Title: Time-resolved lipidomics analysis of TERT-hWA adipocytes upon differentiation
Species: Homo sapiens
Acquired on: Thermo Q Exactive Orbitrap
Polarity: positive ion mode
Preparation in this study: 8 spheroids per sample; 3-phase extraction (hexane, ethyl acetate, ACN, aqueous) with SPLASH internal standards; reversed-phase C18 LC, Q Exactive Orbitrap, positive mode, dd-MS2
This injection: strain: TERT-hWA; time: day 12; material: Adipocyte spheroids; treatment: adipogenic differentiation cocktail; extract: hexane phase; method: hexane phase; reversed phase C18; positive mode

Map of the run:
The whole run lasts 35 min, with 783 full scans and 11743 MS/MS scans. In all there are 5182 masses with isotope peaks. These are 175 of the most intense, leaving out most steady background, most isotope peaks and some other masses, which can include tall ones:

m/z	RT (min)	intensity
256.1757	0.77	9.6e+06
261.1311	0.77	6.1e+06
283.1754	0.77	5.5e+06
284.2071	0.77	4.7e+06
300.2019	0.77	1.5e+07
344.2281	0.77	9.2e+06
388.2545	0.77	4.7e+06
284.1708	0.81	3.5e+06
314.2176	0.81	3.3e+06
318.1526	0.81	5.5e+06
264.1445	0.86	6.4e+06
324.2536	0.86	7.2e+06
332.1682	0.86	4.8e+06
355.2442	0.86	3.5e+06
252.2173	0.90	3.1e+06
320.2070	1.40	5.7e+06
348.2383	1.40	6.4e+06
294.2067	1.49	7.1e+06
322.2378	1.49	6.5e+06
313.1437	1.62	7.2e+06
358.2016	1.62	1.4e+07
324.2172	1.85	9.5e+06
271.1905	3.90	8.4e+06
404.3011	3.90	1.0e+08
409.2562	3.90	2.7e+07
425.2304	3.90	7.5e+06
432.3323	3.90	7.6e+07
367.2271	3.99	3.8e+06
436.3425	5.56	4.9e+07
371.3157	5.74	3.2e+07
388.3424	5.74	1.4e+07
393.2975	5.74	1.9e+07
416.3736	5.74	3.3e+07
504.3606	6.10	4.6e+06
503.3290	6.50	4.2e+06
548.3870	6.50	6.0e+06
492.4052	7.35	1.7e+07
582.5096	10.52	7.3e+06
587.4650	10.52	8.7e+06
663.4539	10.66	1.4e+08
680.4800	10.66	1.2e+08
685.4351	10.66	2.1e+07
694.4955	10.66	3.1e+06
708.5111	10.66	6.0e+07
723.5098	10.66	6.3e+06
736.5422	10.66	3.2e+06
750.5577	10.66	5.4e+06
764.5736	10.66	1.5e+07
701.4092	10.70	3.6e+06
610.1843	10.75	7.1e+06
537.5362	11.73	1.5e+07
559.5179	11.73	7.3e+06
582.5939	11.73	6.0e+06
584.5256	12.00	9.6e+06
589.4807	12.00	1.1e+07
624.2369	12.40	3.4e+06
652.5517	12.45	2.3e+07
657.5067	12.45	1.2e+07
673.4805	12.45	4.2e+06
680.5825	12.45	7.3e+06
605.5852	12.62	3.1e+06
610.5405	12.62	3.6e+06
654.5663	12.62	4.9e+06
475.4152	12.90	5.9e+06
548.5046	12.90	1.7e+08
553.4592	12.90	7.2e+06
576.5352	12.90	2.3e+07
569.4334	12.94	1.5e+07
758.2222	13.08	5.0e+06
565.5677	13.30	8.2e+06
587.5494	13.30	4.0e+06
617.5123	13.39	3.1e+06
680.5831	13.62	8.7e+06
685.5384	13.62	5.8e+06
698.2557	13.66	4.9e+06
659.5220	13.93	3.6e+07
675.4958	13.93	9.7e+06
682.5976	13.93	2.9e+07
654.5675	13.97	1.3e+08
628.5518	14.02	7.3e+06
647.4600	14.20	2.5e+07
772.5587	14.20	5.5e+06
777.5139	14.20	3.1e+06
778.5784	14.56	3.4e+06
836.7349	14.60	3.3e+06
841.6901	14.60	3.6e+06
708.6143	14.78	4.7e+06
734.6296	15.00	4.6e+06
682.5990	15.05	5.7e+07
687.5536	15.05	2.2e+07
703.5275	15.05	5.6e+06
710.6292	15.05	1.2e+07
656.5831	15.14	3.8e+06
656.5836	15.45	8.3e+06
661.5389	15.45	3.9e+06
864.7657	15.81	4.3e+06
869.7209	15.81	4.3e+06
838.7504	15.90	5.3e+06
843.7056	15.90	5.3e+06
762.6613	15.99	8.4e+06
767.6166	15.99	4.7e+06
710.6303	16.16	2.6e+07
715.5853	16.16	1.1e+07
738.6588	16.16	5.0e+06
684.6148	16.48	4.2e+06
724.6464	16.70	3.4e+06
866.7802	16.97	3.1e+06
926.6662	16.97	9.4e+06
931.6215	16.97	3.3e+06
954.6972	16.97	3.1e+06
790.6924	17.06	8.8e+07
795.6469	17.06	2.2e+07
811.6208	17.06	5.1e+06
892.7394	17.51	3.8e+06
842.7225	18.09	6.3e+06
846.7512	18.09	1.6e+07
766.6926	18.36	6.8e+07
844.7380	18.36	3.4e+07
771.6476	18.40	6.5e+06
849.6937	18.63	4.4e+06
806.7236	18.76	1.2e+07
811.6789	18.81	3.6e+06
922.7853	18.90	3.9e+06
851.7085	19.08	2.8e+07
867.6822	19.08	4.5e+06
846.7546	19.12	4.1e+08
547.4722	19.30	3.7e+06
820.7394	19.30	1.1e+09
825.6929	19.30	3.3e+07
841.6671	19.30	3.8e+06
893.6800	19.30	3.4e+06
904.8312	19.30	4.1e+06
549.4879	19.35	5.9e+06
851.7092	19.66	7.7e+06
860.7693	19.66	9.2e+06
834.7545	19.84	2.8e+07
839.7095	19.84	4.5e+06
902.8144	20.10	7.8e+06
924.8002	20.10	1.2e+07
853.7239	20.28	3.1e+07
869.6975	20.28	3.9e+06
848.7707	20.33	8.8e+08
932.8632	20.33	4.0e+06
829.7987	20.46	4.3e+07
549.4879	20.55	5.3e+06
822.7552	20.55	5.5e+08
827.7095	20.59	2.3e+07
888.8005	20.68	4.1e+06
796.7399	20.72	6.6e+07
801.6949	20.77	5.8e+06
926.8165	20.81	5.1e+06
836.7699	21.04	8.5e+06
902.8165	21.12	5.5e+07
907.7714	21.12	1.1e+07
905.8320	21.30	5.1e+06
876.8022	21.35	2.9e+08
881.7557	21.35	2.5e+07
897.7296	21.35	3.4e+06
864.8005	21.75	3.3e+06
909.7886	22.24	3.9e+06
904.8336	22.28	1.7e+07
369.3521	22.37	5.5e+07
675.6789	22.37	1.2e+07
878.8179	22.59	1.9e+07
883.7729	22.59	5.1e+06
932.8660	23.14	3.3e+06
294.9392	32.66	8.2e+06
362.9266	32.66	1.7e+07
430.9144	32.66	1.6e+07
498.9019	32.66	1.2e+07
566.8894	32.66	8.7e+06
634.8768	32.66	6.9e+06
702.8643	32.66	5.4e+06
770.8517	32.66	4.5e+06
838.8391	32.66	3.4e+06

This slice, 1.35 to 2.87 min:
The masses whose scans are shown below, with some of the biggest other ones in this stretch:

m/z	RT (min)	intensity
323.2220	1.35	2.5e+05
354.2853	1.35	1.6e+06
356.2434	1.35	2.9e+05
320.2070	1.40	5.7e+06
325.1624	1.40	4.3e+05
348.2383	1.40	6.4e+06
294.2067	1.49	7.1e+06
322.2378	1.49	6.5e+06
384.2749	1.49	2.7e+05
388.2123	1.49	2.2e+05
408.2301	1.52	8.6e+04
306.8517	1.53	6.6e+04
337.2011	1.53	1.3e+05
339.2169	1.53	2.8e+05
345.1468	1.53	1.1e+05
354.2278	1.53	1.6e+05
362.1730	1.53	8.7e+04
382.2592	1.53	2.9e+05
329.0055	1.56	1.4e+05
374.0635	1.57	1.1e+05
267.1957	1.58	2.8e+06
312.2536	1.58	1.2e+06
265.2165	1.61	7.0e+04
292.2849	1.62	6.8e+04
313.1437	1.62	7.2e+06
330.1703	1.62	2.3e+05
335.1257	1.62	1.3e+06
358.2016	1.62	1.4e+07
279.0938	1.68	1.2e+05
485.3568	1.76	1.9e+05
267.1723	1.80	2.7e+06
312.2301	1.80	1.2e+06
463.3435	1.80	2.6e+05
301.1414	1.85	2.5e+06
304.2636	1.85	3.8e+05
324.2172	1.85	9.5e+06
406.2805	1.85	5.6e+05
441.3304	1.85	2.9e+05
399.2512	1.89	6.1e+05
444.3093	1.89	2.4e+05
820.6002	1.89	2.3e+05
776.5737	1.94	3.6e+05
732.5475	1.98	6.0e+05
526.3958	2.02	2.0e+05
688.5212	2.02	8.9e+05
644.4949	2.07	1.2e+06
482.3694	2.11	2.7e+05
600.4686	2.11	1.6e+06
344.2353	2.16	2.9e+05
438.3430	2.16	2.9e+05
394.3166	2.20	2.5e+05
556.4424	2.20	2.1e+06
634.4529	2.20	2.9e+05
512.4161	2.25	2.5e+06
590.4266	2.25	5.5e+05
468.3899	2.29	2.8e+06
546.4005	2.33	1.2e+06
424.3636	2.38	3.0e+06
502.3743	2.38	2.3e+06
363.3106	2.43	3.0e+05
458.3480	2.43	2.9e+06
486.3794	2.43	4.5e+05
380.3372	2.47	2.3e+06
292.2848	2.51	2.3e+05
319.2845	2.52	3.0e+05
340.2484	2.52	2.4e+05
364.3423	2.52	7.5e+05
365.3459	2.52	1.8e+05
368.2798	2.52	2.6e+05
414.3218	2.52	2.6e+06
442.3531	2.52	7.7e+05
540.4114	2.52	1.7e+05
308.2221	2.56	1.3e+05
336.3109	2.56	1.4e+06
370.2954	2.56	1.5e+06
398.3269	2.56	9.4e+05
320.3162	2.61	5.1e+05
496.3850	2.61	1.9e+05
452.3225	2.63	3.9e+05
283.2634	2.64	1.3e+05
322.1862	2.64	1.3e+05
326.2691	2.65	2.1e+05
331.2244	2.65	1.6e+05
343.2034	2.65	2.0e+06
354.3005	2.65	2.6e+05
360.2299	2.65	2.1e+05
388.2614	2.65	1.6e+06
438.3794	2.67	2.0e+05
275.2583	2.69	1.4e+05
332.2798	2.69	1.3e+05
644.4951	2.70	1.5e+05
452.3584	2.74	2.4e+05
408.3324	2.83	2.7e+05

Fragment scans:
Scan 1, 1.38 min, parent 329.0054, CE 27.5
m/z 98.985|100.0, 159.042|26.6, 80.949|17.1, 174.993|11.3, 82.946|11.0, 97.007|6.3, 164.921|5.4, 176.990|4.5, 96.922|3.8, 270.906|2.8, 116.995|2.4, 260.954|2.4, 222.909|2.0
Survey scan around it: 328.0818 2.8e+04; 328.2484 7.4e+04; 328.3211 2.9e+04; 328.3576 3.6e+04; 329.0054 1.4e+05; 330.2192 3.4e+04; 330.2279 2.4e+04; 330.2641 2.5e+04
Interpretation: Ion formula probably C9H19Cl3O4P+. The selected precursor is its M+2 isotope peak.

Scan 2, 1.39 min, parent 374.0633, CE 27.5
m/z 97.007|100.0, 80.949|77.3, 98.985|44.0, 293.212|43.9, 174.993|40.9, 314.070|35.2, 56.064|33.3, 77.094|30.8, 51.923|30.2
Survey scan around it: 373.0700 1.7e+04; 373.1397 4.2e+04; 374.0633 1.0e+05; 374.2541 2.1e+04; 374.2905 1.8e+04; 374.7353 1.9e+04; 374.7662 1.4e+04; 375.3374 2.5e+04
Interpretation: Likely inorganic or metal-containing ion. This scan alone may not settle the call. (p = 0.78)

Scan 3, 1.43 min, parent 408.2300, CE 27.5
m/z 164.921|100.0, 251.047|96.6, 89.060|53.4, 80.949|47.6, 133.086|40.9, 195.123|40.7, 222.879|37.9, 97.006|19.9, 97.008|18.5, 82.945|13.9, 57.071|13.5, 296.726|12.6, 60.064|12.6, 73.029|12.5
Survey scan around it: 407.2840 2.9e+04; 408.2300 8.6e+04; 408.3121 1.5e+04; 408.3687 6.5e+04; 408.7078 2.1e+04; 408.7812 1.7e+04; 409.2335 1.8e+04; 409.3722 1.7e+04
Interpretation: Small ions: 89.060 C4H9O2+, 73.029 C3H5O2+, 57.071 C4H9+. Commonly read as 89.060 (polyethylene glycol unit), though other structures fit. No confident formula. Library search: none. The spectrum may be mixed.

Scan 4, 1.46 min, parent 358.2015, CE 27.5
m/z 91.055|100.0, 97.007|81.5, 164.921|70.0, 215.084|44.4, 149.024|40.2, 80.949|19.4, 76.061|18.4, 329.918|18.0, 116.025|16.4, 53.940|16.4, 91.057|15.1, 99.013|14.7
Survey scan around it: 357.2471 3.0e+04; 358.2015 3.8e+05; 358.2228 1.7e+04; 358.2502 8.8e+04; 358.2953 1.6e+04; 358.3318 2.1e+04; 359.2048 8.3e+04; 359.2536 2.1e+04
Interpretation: Ion formula probably C21H28NO4+. This scan alone may not settle the call. Some main peaks are unassigned, so the spectrum may be mixed.

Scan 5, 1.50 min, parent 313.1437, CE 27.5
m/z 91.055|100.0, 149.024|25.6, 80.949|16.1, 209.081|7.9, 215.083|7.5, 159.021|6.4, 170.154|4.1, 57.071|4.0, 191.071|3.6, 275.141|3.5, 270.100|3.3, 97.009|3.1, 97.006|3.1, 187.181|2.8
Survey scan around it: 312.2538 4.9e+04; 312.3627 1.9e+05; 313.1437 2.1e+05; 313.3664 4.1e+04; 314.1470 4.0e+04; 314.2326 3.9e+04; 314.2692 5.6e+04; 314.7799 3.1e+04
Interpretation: Tentatively Benzyl butyl phthalate, CCCCOC(=O)c1ccccc1C(=O)OCc1ccccc1 or a related isomer (C19H20O4, [M+H]+). This scan alone may not settle the call. (p = 0.56).
Candidates for C19H20O4 [M+H]+, with the chance of each: Benzyl butyl phthalate, CCCCOC(=O)c1ccccc1C(=O)OCc1ccccc1 0.24; something else 0.76
Assigned peaks: m/z 57.071 C4H9+; m/z 91.055 C7H7+; m/z 149.024 C8H5O3+; m/z 209.081 C11H13O4+

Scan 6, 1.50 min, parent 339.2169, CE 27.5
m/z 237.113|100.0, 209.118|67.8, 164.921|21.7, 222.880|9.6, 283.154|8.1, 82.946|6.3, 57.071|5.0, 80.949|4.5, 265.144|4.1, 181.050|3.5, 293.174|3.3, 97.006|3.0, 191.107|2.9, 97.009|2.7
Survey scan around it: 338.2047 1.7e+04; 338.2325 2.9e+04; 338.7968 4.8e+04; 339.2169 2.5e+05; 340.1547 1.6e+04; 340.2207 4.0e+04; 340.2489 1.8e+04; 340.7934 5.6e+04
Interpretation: Ion formula probably C19H31O5+. (p = 0.51).
Assigned peaks: m/z 57.071 C4H9+; m/z 209.118 C12H17O3+; m/z 237.113 C13H17O4+; m/z 265.144 C15H21O4+ (C4H10O lost); m/z 283.154 C15H23O5+ (C4H8 lost)

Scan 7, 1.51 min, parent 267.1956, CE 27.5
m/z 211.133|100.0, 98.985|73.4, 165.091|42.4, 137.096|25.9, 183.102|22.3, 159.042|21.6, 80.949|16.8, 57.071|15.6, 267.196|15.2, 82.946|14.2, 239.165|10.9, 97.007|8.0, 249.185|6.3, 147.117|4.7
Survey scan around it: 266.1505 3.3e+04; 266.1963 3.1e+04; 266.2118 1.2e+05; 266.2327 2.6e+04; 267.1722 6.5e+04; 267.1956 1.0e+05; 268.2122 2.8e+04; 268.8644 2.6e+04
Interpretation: C16H27O3+; most likely C16H26O3 as [M+H]+. No structure assigned. (p = 0.83) The spectrum may be mixed.
Assigned peaks: m/z 57.071 C4H9+; m/z 137.096 C9H13O+; m/z 147.117 C11H15+; m/z 165.091 C10H13O2+; m/z 183.102 C10H15O3+ (C6H12 lost); m/z 211.133 C12H19O3+ (C4H8 lost); m/z 239.165 C14H23O3+ (C2H4 lost); m/z 249.185 C16H25O2+ (H2O lost); m/z 267.196 precursor

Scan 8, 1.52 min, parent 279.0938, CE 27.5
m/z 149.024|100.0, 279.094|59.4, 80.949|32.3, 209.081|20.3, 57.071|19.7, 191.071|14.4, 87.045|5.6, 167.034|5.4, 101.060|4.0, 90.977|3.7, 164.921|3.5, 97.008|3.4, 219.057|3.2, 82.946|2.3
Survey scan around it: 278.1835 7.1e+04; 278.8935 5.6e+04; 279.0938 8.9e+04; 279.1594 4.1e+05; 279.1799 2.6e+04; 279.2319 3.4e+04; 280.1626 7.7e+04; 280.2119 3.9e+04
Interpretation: Ion formula probably C18H16OP+. Some main peaks are unassigned, so the spectrum may be mixed. The spectrum may be mixed.

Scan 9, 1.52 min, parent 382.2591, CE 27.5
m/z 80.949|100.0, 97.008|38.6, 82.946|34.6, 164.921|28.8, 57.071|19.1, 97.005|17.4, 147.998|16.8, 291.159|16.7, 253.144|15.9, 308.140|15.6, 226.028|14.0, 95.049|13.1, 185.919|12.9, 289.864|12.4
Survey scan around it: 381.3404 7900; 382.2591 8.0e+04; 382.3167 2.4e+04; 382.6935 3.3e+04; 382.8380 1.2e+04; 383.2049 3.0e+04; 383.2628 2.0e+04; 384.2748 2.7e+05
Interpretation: Ion formula probably C21H36NO5+. This scan alone may not settle the call. Some main peaks are unassigned, so the spectrum may be mixed.

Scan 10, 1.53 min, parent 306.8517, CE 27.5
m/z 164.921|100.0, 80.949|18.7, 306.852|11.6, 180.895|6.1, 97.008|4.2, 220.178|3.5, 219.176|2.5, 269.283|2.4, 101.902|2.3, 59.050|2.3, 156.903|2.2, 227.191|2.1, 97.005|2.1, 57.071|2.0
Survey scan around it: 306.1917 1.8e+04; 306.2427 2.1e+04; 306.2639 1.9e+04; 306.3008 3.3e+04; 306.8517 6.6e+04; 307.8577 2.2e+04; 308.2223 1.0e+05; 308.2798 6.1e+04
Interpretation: Likely inorganic or metal-containing ion. (p = 0.80)

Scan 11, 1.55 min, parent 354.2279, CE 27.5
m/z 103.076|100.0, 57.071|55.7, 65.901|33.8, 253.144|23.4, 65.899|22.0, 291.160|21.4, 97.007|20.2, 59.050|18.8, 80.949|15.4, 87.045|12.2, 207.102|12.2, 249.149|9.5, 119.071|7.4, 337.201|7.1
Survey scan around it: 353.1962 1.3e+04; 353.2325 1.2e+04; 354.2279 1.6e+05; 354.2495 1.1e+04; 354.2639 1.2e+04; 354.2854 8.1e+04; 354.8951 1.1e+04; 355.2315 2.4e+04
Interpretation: Ion formula probably C19H32NO5+. (p = 0.82).
Assigned peaks: m/z 57.071 C4H9+; m/z 59.050 C3H7O+; m/z 87.045 C4H7O2+; m/z 103.076 C5H11O2+; m/z 119.071 C5H11O3+; m/z 207.102 C12H15O3+; m/z 249.149 C15H21O3+; m/z 253.144 C14H21O4+; m/z 291.160 C17H23O4+; m/z 337.201 C19H29O5+ (NH3 lost)

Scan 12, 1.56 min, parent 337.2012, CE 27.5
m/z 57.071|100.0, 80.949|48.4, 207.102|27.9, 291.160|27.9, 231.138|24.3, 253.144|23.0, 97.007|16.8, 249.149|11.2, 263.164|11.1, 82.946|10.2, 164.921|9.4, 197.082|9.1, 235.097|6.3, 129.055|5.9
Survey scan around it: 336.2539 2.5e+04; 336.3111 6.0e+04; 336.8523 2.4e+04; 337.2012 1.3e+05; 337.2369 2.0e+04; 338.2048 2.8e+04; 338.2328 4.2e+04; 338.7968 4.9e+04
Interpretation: Ion formula probably C19H29O5+. (p = 0.64).
Assigned peaks: m/z 57.071 C4H9+; m/z 129.055 C6H9O3+; m/z 197.082 C10H13O4+; m/z 207.102 C12H15O3+; m/z 231.138 C15H19O2+; m/z 235.097 C13H15O4+; m/z 249.149 C15H21O3+ (C4H8O2 lost); m/z 253.144 C14H21O4+ (C5H8O lost); m/z 263.164 C16H23O3+ (C3H6O2 lost); m/z 291.160 C17H23O4+ (C2H6O lost)

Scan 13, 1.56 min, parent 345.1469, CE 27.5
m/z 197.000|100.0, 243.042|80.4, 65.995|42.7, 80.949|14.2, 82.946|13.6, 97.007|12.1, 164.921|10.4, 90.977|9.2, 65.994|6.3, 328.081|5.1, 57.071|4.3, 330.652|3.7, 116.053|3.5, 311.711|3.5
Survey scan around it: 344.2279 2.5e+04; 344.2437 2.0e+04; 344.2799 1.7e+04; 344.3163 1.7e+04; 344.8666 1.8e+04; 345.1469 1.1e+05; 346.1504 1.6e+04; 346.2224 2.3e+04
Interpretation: Ion formula C18H26KO4+; adduct and structure open. Another ion of the same compound would help confirm this. Some main peaks are unassigned, so the spectrum may be mixed.

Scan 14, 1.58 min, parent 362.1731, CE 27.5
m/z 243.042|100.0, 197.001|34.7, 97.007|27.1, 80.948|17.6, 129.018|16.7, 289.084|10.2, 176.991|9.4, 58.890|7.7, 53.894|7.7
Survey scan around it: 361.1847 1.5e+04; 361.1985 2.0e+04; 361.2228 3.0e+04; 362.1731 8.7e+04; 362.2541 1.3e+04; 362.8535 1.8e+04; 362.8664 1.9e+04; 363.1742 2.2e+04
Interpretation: Ion formula probably C18H29KNO4+. Another ion of the same compound would help confirm this. Some main peaks are unassigned, so the spectrum may be mixed.

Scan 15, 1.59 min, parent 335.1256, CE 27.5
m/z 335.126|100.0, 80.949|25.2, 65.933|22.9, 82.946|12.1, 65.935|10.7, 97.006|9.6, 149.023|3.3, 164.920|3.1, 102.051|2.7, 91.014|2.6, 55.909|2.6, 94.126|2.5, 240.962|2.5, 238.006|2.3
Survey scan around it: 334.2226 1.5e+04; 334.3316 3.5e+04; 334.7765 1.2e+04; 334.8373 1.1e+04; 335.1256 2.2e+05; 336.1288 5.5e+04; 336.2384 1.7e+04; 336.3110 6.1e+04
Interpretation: Comes out with scan 5, and the two masses fit one molecule, C19H20O4, as [M+H]+ there and [M+Na]+ here. The ion is then C19H20NaO4+.

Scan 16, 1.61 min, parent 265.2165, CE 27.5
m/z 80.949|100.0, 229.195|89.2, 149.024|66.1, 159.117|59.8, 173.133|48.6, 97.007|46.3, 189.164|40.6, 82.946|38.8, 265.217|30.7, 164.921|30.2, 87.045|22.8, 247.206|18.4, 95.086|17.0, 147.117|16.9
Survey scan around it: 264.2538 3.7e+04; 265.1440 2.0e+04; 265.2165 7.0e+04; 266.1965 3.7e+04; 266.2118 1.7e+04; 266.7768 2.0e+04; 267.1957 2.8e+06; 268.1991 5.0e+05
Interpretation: Ion formula C17H29O2+; adduct and structure open. Some main peaks are unassigned, so the spectrum may be mixed. The spectrum may be mixed.

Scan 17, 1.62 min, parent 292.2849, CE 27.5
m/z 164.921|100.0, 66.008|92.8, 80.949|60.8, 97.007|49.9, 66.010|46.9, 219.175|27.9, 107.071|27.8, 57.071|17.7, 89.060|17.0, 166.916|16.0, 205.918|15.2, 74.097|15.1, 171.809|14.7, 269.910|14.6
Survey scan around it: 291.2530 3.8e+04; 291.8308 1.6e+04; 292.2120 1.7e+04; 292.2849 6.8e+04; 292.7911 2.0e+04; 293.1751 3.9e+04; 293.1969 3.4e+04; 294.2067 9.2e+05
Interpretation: Ion formula C16H38NO3+; adduct and structure open. This scan alone may not settle the call. Some main peaks are unassigned, so the spectrum may be mixed. The spectrum may be mixed.

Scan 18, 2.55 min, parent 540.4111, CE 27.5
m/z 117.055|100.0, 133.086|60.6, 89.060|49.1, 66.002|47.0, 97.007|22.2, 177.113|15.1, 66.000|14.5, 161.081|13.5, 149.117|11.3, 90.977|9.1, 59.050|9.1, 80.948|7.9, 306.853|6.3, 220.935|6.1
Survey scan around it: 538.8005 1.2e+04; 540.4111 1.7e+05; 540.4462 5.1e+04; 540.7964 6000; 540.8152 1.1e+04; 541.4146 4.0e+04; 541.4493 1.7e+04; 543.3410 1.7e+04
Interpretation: Tentatively CCCCCCCCCCCCOCCOCCOCCOCCOCCOCCOCC(=O)OC or a related isomer (C27H54O9, [M+NH4]+). (p = 0.70).
Assigned peaks: m/z 59.050 C3H7O+; m/z 89.060 C4H9O2+; m/z 117.055 C5H9O3+; m/z 133.086 C6H13O3+; m/z 149.117 C7H17O3+; m/z 161.081 C7H13O4+; m/z 177.113 C8H17O4+

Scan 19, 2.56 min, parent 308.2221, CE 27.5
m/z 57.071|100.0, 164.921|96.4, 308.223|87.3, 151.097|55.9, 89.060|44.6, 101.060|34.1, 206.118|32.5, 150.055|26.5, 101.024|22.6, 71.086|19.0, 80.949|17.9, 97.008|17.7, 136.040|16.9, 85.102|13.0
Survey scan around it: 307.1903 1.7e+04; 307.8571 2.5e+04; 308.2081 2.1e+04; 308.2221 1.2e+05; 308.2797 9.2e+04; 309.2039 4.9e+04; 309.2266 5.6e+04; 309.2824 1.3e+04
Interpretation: Small ions: 101.060 C5H9O2+, 101.024 C4H5O3+, 89.060 C4H9O2+, 85.102 C6H13+, 71.086 C5H11+, 57.071 C4H9+. Commonly read as 89.060 (polyethylene glycol unit), though other structures fit. No confident formula. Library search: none. The spectrum may be mixed.

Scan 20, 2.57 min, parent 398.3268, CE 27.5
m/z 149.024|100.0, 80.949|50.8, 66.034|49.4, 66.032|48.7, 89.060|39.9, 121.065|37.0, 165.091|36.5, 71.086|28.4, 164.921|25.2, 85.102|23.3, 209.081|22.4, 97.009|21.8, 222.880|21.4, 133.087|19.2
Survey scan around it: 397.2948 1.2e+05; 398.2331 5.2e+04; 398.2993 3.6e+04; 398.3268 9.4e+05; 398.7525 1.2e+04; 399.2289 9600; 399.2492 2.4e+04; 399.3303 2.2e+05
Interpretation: Ion formula probably C23H44NO4+.

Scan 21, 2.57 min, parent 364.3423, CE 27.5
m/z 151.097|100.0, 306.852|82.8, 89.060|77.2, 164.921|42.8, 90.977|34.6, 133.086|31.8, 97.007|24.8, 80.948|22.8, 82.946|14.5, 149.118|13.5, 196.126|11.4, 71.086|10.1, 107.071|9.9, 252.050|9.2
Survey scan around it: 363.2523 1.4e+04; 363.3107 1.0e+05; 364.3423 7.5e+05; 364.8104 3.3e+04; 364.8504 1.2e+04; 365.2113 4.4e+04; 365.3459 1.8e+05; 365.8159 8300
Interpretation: Tentatively 2-[2-(2-tetradecoxyethoxy)ethoxy]ethanol, CCCCCCCCCCCCCCOCCOCCOCCO or a related isomer (C20H42O4, [M+NH4]+).

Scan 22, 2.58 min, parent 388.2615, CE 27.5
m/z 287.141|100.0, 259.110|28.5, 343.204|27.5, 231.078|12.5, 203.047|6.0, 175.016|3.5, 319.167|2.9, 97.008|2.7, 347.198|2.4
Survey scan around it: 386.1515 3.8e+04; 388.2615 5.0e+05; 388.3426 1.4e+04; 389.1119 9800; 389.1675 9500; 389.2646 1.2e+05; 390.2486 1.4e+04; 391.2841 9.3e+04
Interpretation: C20H39NO4P+; most likely C20H35O4P as [M+NH4]+. No structure assigned. (p = 0.88).
Assigned peaks: m/z 203.047 C8H12O4P+; m/z 231.078 C10H16O4P+; m/z 259.110 C12H20O4P+; m/z 287.141 C14H24O4P+; m/z 343.204 C18H32O4P+ (C2H7N lost)

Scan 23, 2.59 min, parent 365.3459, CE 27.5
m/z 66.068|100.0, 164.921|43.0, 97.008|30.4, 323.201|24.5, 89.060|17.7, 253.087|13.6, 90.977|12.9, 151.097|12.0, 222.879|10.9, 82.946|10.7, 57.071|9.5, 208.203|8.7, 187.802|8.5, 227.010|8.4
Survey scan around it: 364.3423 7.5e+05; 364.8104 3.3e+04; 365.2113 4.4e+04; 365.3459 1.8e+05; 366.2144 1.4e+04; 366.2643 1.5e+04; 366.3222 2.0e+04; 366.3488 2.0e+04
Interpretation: Ion formula probably C20H46NO4+. The selected precursor is its M+1 isotope peak.

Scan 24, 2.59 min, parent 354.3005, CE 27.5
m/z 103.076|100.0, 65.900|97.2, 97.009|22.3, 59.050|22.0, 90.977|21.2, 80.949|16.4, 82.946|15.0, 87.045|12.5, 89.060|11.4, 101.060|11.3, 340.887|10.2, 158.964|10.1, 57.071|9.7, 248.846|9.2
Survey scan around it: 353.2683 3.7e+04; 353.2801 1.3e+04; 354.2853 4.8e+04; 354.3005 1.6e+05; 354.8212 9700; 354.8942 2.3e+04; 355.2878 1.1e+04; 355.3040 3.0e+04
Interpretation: Ion formula probably C21H40NO3+. Some main peaks are unassigned, so the spectrum may be mixed.

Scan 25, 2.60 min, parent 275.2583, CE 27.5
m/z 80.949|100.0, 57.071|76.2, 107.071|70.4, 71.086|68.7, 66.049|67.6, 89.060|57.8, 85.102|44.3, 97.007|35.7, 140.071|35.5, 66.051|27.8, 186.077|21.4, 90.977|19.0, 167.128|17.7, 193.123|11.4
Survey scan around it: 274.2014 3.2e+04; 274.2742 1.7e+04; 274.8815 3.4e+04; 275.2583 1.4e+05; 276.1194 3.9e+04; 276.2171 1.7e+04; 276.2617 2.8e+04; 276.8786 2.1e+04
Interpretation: Ion formula C16H35O3+; adduct and structure open.

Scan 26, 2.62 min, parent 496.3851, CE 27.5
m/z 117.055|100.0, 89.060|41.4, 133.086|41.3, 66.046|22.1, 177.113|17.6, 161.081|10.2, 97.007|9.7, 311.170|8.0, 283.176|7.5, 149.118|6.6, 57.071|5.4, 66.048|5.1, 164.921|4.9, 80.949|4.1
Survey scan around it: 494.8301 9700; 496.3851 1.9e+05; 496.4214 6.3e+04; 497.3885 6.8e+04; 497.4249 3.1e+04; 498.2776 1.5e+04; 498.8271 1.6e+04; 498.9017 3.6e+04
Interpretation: Tentatively CCCCCCCCCCCCOCCOCCOCCOCCOCCOCC(=O)OC or a related isomer (C25H50O8, [M+NH4]+). (p = 0.50).
Assigned peaks: m/z 57.071 C4H9+; m/z 89.060 C4H9O2+; m/z 117.055 C5H9O3+; m/z 133.086 C6H13O3+; m/z 149.118 C7H17O3+; m/z 161.081 C7H13O4+; m/z 177.113 C8H17O4+; m/z 283.176 C12H27O7+; m/z 311.170 C13H27O8+

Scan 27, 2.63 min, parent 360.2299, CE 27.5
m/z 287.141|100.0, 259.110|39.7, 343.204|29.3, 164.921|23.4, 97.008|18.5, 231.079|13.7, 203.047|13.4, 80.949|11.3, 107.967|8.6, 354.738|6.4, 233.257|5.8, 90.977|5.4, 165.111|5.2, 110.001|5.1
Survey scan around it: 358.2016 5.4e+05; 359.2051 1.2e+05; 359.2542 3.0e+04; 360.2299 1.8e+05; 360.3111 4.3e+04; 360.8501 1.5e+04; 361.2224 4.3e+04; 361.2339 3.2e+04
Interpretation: C18H35NO4P+; most likely C18H31O4P as [M+NH4]+. No structure assigned. (p = 0.82).
Candidates for C18H31O4P [M+NH4]+, with the chance of each: 2,6-ditert-butyl-4-diethoxyphosphorylphenol, CCOP(=O)(OCC)c1cc(C(C)(C)C)c(O)c(C(C)(C)C)c1 0.23; (2,4-ditert-butylphenyl) diethyl phosphate, CCOP(=O)(OCC)Oc1ccc(C(C)(C)C)cc1C(C)(C)C 0.17; CCOP(=O)(OCC)Oc1cc(C(C)(C)C)cc(C(C)(C)C)c1 (in silico) 0.04; CCOP(OCC)Oc1cc(C(C)(C)C)c(O)c(C(C)(C)C)c1 (in silico) 0.03; something else 0.53
Assigned peaks: m/z 203.047 C8H12O4P+; m/z 231.079 C10H16O4P+; m/z 259.110 C12H20O4P+; m/z 287.141 C14H24O4P+ (C4H11N lost); m/z 343.204 C18H32O4P+ (NH3 lost)

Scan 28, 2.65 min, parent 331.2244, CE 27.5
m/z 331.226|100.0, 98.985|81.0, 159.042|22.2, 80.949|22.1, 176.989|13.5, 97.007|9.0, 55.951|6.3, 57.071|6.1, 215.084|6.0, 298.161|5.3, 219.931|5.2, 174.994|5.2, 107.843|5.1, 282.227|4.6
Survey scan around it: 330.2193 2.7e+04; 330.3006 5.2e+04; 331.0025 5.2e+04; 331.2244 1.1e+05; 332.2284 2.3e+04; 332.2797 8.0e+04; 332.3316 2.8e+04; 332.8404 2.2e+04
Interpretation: C19H32NaO3+; most likely C19H32O3 as [M+Na]+. No structure assigned. Another ion of the same compound would help confirm this. (p = 0.88).
Assigned peaks: m/z 57.071 C4H9+; m/z 159.042 C8H8NaO2+; m/z 331.226 precursor

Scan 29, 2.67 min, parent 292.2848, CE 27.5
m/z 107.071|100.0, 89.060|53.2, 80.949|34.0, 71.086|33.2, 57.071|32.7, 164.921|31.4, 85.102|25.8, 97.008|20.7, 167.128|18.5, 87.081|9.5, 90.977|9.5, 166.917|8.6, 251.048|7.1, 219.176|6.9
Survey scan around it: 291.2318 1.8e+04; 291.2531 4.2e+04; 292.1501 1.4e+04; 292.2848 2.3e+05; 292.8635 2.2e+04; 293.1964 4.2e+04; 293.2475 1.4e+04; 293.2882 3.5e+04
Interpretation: C16H38NO3+; most likely C16H34O3 as [M+NH4]+. No structure assigned. (p = 0.86).
Candidates for C16H34O3 [M+NH4]+, with the chance of each: 2-(2-dodecoxyethoxy)ethanol, CCCCCCCCCCCCOCCOCCO 0.48; something else 0.52
Assigned peaks: m/z 57.071 C4H9+; m/z 71.086 C5H11+; m/z 85.102 C6H13+; m/z 87.081 C5H11O+; m/z 107.071 C4H11O3+

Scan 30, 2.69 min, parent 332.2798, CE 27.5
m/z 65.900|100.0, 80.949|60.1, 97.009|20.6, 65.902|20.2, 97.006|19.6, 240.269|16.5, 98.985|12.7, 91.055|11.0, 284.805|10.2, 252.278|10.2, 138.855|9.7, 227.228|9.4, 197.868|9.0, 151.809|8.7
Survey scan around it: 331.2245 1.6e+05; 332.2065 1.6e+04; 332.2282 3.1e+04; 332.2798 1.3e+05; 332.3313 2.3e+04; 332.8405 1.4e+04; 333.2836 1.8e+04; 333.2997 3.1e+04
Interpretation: Ion formula probably C18H38NO4+. This scan alone may not settle the call. Some main peaks are unassigned, so the spectrum may be mixed. The spectrum may be mixed.

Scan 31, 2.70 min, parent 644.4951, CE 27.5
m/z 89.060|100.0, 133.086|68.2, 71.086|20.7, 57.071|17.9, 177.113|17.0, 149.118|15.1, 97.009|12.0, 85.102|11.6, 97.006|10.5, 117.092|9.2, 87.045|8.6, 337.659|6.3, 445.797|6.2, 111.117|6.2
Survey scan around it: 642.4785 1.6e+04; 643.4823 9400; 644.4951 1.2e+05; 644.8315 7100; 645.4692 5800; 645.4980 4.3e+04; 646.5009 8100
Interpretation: Tentatively CCCCCCCCCCCCOCCOCCOCCOCCOCCOCCOCCOCCOCCOCCO or a related isomer (C32H66O11, [M+NH4]+). (p = 0.50). Likely class: Organooxygen compounds.
Assigned peaks: m/z 57.071 C4H9+; m/z 71.086 C5H11+; m/z 85.102 C6H13+; m/z 87.045 C4H7O2+; m/z 89.060 C4H9O2+; m/z 111.117 C8H15+; m/z 117.092 C6H13O2+; m/z 133.086 C6H13O3+; m/z 149.118 C7H17O3+; m/z 177.113 C8H17O4+

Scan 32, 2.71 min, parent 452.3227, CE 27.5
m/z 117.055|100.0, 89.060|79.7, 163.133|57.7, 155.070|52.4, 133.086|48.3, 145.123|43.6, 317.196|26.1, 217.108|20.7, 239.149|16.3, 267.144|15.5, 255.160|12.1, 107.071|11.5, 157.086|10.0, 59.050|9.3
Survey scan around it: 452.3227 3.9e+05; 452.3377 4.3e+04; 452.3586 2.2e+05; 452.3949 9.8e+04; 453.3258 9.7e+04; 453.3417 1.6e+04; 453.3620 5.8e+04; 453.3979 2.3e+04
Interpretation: Likely Bis[2-(2-butoxyethoxy)ethyl] hexandioate, CCCCOCCOCCOC(=O)CCCCC(=O)OCCOCCOCCCC or a close isomer (C22H42O8, [M+NH4]+). (p = 0.78).
Candidates for C22H42O8 [M+NH4]+, with the chance of each: Bis[2-(2-butoxyethoxy)ethyl] hexandioate, CCCCOCCOCCOC(=O)CCCCC(=O)OCCOCCOCCCC 0.43; bis[2-(2-butoxyethoxy)ethyl] 2-propylpropanedioate, CCCCOCCOCCOC(=O)C(CCC)C(=O)OCCOCCOCCCC 0.04; something else 0.53
Assigned peaks: m/z 59.050 C3H7O+; m/z 89.060 C4H9O2+; m/z 107.071 C4H11O3+; m/z 117.055 C5H9O3+; m/z 133.086 C6H13O3+; m/z 145.123 C8H17O2+; m/z 155.070 C8H11O3+; m/z 157.086 C8H13O3+; m/z 163.133 C8H19O3+; m/z 217.108 C10H17O5+; m/z 239.149 C10H23O6+; m/z 267.144 C11H23O7+

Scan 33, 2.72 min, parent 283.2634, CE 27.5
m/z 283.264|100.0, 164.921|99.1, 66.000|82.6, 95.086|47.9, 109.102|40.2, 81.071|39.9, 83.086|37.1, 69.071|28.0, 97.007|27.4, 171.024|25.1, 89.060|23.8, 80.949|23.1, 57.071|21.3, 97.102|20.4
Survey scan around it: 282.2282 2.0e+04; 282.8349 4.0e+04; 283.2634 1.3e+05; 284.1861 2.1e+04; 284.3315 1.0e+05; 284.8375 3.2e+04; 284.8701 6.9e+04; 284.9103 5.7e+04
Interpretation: C18H35O2+; most likely C18H34O2 as [M+H]+. No structure assigned. (p = 0.89).
Assigned peaks: m/z 57.071 C4H9+; m/z 69.071 C5H9+; m/z 81.071 C6H9+; m/z 83.086 C6H11+; m/z 95.086 C7H11+; m/z 97.102 C7H13+; m/z 109.102 C8H13+; m/z 283.264 precursor

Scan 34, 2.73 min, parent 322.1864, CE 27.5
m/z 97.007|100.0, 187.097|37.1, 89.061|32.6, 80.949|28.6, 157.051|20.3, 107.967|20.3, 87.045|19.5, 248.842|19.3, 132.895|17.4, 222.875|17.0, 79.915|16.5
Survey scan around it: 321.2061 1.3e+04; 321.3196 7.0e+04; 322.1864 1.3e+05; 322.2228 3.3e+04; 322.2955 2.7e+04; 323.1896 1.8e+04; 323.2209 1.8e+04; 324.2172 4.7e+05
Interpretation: Small ions: 89.061 C4H9O2+, 87.045 C4H7O2+. Commonly read as 89.061 (polyethylene glycol unit), though other structures fit. No confident formula. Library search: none.

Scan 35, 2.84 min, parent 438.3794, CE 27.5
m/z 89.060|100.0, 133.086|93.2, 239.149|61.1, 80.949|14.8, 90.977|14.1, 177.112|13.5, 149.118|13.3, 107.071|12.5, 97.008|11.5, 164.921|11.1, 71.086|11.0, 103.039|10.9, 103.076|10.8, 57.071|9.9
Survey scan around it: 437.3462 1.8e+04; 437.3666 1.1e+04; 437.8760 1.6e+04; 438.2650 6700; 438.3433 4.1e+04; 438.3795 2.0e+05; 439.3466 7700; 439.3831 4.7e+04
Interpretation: C23H52NO6+; most likely C23H48O6 as [M+NH4]+. No structure assigned. (p = 0.86). Likely class: Organooxygen compounds.
Candidates for C23H48O6 [M+NH4]+, with the chance of each: 2-[2-[2-[2-(2-tridecoxyethoxy)ethoxy]ethoxy]ethoxy]ethanol, CCCCCCCCCCCCCOCCOCCOCCOCCOCCO 0.13; CCCCCCCCCCCC(C)OCCOCCOCCOCCOCCO (in silico) 0.08; CCCCCCCC(CCCCC)OCCOCCOCCOCCOCCO 0.03; something else 0.76
Assigned peaks: m/z 57.071 C4H9+; m/z 71.086 C5H11+; m/z 103.039 C4H7O3+; m/z 103.076 C5H11O2+; m/z 107.071 C4H11O3+; m/z 149.118 C7H17O3+; m/z 239.149 C10H23O6+

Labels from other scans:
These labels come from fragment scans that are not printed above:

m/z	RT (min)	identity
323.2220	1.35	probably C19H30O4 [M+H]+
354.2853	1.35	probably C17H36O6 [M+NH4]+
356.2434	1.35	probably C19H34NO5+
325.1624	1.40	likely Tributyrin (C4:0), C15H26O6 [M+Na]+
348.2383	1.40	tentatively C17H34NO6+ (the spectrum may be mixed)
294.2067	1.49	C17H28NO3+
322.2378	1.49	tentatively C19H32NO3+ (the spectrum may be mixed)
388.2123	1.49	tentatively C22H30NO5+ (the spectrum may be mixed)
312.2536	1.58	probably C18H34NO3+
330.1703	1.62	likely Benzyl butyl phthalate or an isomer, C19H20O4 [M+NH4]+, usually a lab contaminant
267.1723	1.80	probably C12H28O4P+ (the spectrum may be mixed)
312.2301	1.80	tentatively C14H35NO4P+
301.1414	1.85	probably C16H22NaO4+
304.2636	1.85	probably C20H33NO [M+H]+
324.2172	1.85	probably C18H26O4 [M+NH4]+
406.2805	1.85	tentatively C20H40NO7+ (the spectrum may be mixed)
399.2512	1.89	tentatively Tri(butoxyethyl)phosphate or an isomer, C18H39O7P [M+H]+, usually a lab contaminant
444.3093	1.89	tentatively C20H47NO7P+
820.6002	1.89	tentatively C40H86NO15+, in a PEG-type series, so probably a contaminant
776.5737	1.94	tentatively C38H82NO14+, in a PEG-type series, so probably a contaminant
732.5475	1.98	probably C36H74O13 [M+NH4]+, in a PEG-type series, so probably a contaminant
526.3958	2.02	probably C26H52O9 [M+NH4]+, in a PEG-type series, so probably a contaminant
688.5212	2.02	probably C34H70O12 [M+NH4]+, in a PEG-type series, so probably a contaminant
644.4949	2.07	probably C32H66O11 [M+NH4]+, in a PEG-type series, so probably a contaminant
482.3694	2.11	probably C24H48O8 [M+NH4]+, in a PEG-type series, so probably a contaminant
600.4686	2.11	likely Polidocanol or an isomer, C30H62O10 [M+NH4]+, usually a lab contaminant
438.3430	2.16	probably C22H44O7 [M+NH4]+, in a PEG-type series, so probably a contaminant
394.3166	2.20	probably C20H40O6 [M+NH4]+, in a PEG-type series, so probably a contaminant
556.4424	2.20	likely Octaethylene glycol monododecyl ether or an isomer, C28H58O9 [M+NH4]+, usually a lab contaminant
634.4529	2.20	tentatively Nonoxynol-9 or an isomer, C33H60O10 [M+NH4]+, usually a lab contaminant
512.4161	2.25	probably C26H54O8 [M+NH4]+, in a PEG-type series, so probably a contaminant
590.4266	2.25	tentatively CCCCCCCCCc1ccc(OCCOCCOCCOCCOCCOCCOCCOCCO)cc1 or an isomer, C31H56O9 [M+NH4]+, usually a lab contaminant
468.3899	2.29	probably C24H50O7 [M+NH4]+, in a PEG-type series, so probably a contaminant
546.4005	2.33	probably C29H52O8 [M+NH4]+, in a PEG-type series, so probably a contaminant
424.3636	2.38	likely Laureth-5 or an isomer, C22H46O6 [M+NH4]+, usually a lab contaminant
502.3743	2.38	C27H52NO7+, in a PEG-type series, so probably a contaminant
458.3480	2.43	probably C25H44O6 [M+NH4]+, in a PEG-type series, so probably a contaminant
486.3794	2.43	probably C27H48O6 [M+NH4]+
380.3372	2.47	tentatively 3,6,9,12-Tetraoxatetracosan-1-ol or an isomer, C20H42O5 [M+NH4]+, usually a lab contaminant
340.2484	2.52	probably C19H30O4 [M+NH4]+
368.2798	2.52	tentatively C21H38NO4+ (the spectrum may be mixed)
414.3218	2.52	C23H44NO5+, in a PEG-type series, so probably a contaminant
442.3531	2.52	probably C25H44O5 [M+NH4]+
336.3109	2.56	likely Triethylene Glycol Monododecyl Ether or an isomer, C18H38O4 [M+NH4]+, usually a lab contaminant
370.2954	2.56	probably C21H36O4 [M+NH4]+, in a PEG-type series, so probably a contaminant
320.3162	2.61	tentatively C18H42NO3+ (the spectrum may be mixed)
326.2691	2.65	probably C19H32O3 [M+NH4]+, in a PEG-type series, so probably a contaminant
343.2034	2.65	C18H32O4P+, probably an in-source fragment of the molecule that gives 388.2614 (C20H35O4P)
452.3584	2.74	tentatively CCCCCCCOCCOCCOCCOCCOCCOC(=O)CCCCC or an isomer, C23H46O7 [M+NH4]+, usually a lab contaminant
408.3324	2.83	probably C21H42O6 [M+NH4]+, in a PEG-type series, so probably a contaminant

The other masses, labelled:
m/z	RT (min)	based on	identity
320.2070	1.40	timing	probably [M+NH4]+ of the molecule that gives 325.1624 (likely Tributyrin (C4:0))
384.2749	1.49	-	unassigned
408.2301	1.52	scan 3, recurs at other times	unassigned (perhaps background, or a peak's tail)
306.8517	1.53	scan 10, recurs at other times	probably an inorganic or metal-containing ion (perhaps background, or a peak's tail)
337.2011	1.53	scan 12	tentatively C19H29O5+
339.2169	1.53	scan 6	tentatively C19H31O5+
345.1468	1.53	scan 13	probably C18H26KO4+ (the spectrum may be mixed)
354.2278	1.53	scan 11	tentatively C19H32NO5+
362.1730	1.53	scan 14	tentatively C18H29KNO4+ (the spectrum may be mixed)
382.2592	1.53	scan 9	tentatively C21H36NO5+ (the spectrum may be mixed)
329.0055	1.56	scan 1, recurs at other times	perhaps an isotope peak of C9H19Cl3O4P+ (perhaps background, or a peak's tail)
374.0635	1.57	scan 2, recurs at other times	probably an inorganic or metal-containing ion (perhaps background, or a peak's tail)
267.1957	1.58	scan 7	probably C16H26O3 [M+H]+ (the spectrum may be mixed)
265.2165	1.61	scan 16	probably C17H29O2+ (the spectrum may be mixed)
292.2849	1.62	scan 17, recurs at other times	probably C16H38NO3+ (the spectrum may be mixed) (perhaps background, or a peak's tail)
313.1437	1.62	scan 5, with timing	probably [M+H]+ of the molecule that gives 330.1703 (likely Benzyl butyl phthalate or an isomer), usually a lab contaminant
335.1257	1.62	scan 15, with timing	probably [M+Na]+ of the molecule that gives 330.1703 (likely Benzyl butyl phthalate or an isomer), usually a lab contaminant
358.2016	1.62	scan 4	tentatively C21H28NO4+ (the spectrum may be mixed)
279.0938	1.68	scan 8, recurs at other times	tentatively C18H16OP+ (the spectrum may be mixed) (perhaps background, or a peak's tail)
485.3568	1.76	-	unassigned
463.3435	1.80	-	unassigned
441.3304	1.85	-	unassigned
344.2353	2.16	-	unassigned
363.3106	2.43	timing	probably [M+H]+ of the molecule that gives 380.3372 (tentatively 3,6,9,12-Tetraoxatetracosan-1-ol or an isomer), usually a lab contaminant
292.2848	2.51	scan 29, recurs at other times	probably C16H34O3 [M+NH4]+ (perhaps background, or a peak's tail)
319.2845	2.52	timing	probably [M+H]+ of the molecule that gives 336.3109 (likely Triethylene Glycol Monododecyl Ether or an isomer), usually a lab contaminant
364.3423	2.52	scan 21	tentatively 2-[2-(2-tetradecoxyethoxy)ethoxy]ethanol or an isomer, C20H42O4 [M+NH4]+, usually a lab contaminant
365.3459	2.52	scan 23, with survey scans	probably an isotope peak of 364.3423
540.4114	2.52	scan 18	tentatively CCCCCCCCCCCCOCCOCCOCCOCCOCCOCCOCC(=O)OC or an isomer, C27H54O9 [M+NH4]+, usually a lab contaminant
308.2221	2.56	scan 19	unassigned
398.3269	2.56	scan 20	tentatively C23H44NO4+
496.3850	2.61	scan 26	tentatively CCCCCCCCCCCCOCCOCCOCCOCCOCCOCC(=O)OC or an isomer, C25H50O8 [M+NH4]+, usually a lab contaminant
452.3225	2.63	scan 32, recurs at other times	likely Bis[2-(2-butoxyethoxy)ethyl] hexandioate or an isomer, C22H42O8 [M+NH4]+, usually a lab contaminant (perhaps background, or a peak's tail)
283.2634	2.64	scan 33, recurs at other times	probably C18H34O2 [M+H]+ (perhaps background, or a peak's tail)
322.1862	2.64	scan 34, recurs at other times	unassigned (perhaps background, or a peak's tail)
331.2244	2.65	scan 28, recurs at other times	probably C19H32O3 [M+Na]+ (perhaps background, or a peak's tail)
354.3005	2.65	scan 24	tentatively C21H40NO3+ (the spectrum may be mixed)
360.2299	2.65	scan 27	probably C18H31O4P [M+NH4]+
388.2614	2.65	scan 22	probably C20H35O4P [M+NH4]+
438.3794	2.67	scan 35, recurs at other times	probably C23H48O6 [M+NH4]+ (perhaps background, or a peak's tail)
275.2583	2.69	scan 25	probably C16H35O3+
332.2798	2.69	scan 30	tentatively C18H38NO4+ (the spectrum may be mixed)
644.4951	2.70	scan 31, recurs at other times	tentatively CCCCCCCCCCCCOCCOCCOCCOCCOCCOCCOCCOCCOCCOCCO or an isomer, C32H66O11 [M+NH4]+, usually a lab contaminant (perhaps background, or a peak's tail)

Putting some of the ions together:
- At 1.40 min, 2 masses probably come from one molecule, likely Tributyrin (C4:0) (C15H26O6): 325.1624 [M+Na]+ and 320.2070 [M+NH4]+.
- At 1.62 min, 3 masses probably come from one molecule, likely Benzyl butyl phthalate or an isomer (C19H20O4), usually a lab contaminant: 330.1703 [M+NH4]+, 313.1437 [M+H]+ and 335.1257 [M+Na]+.
- At 2.47 min, 2 masses probably come from one molecule, tentatively 3,6,9,12-Tetraoxatetracosan-1-ol or an isomer (C20H42O5), usually a lab contaminant: 380.3372 [M+NH4]+ and 363.3106 [M+H]+.
- At 2.56 min, 2 masses probably come from one molecule, likely Triethylene Glycol Monododecyl Ether or an isomer (C18H38O4), usually a lab contaminant: 336.3109 [M+NH4]+ and 319.2845 [M+H]+.
- At 2.65 min, 2 masses probably come from one molecule, C20H35O4P: 388.2614 [M+NH4]+ and 343.2034 fragment.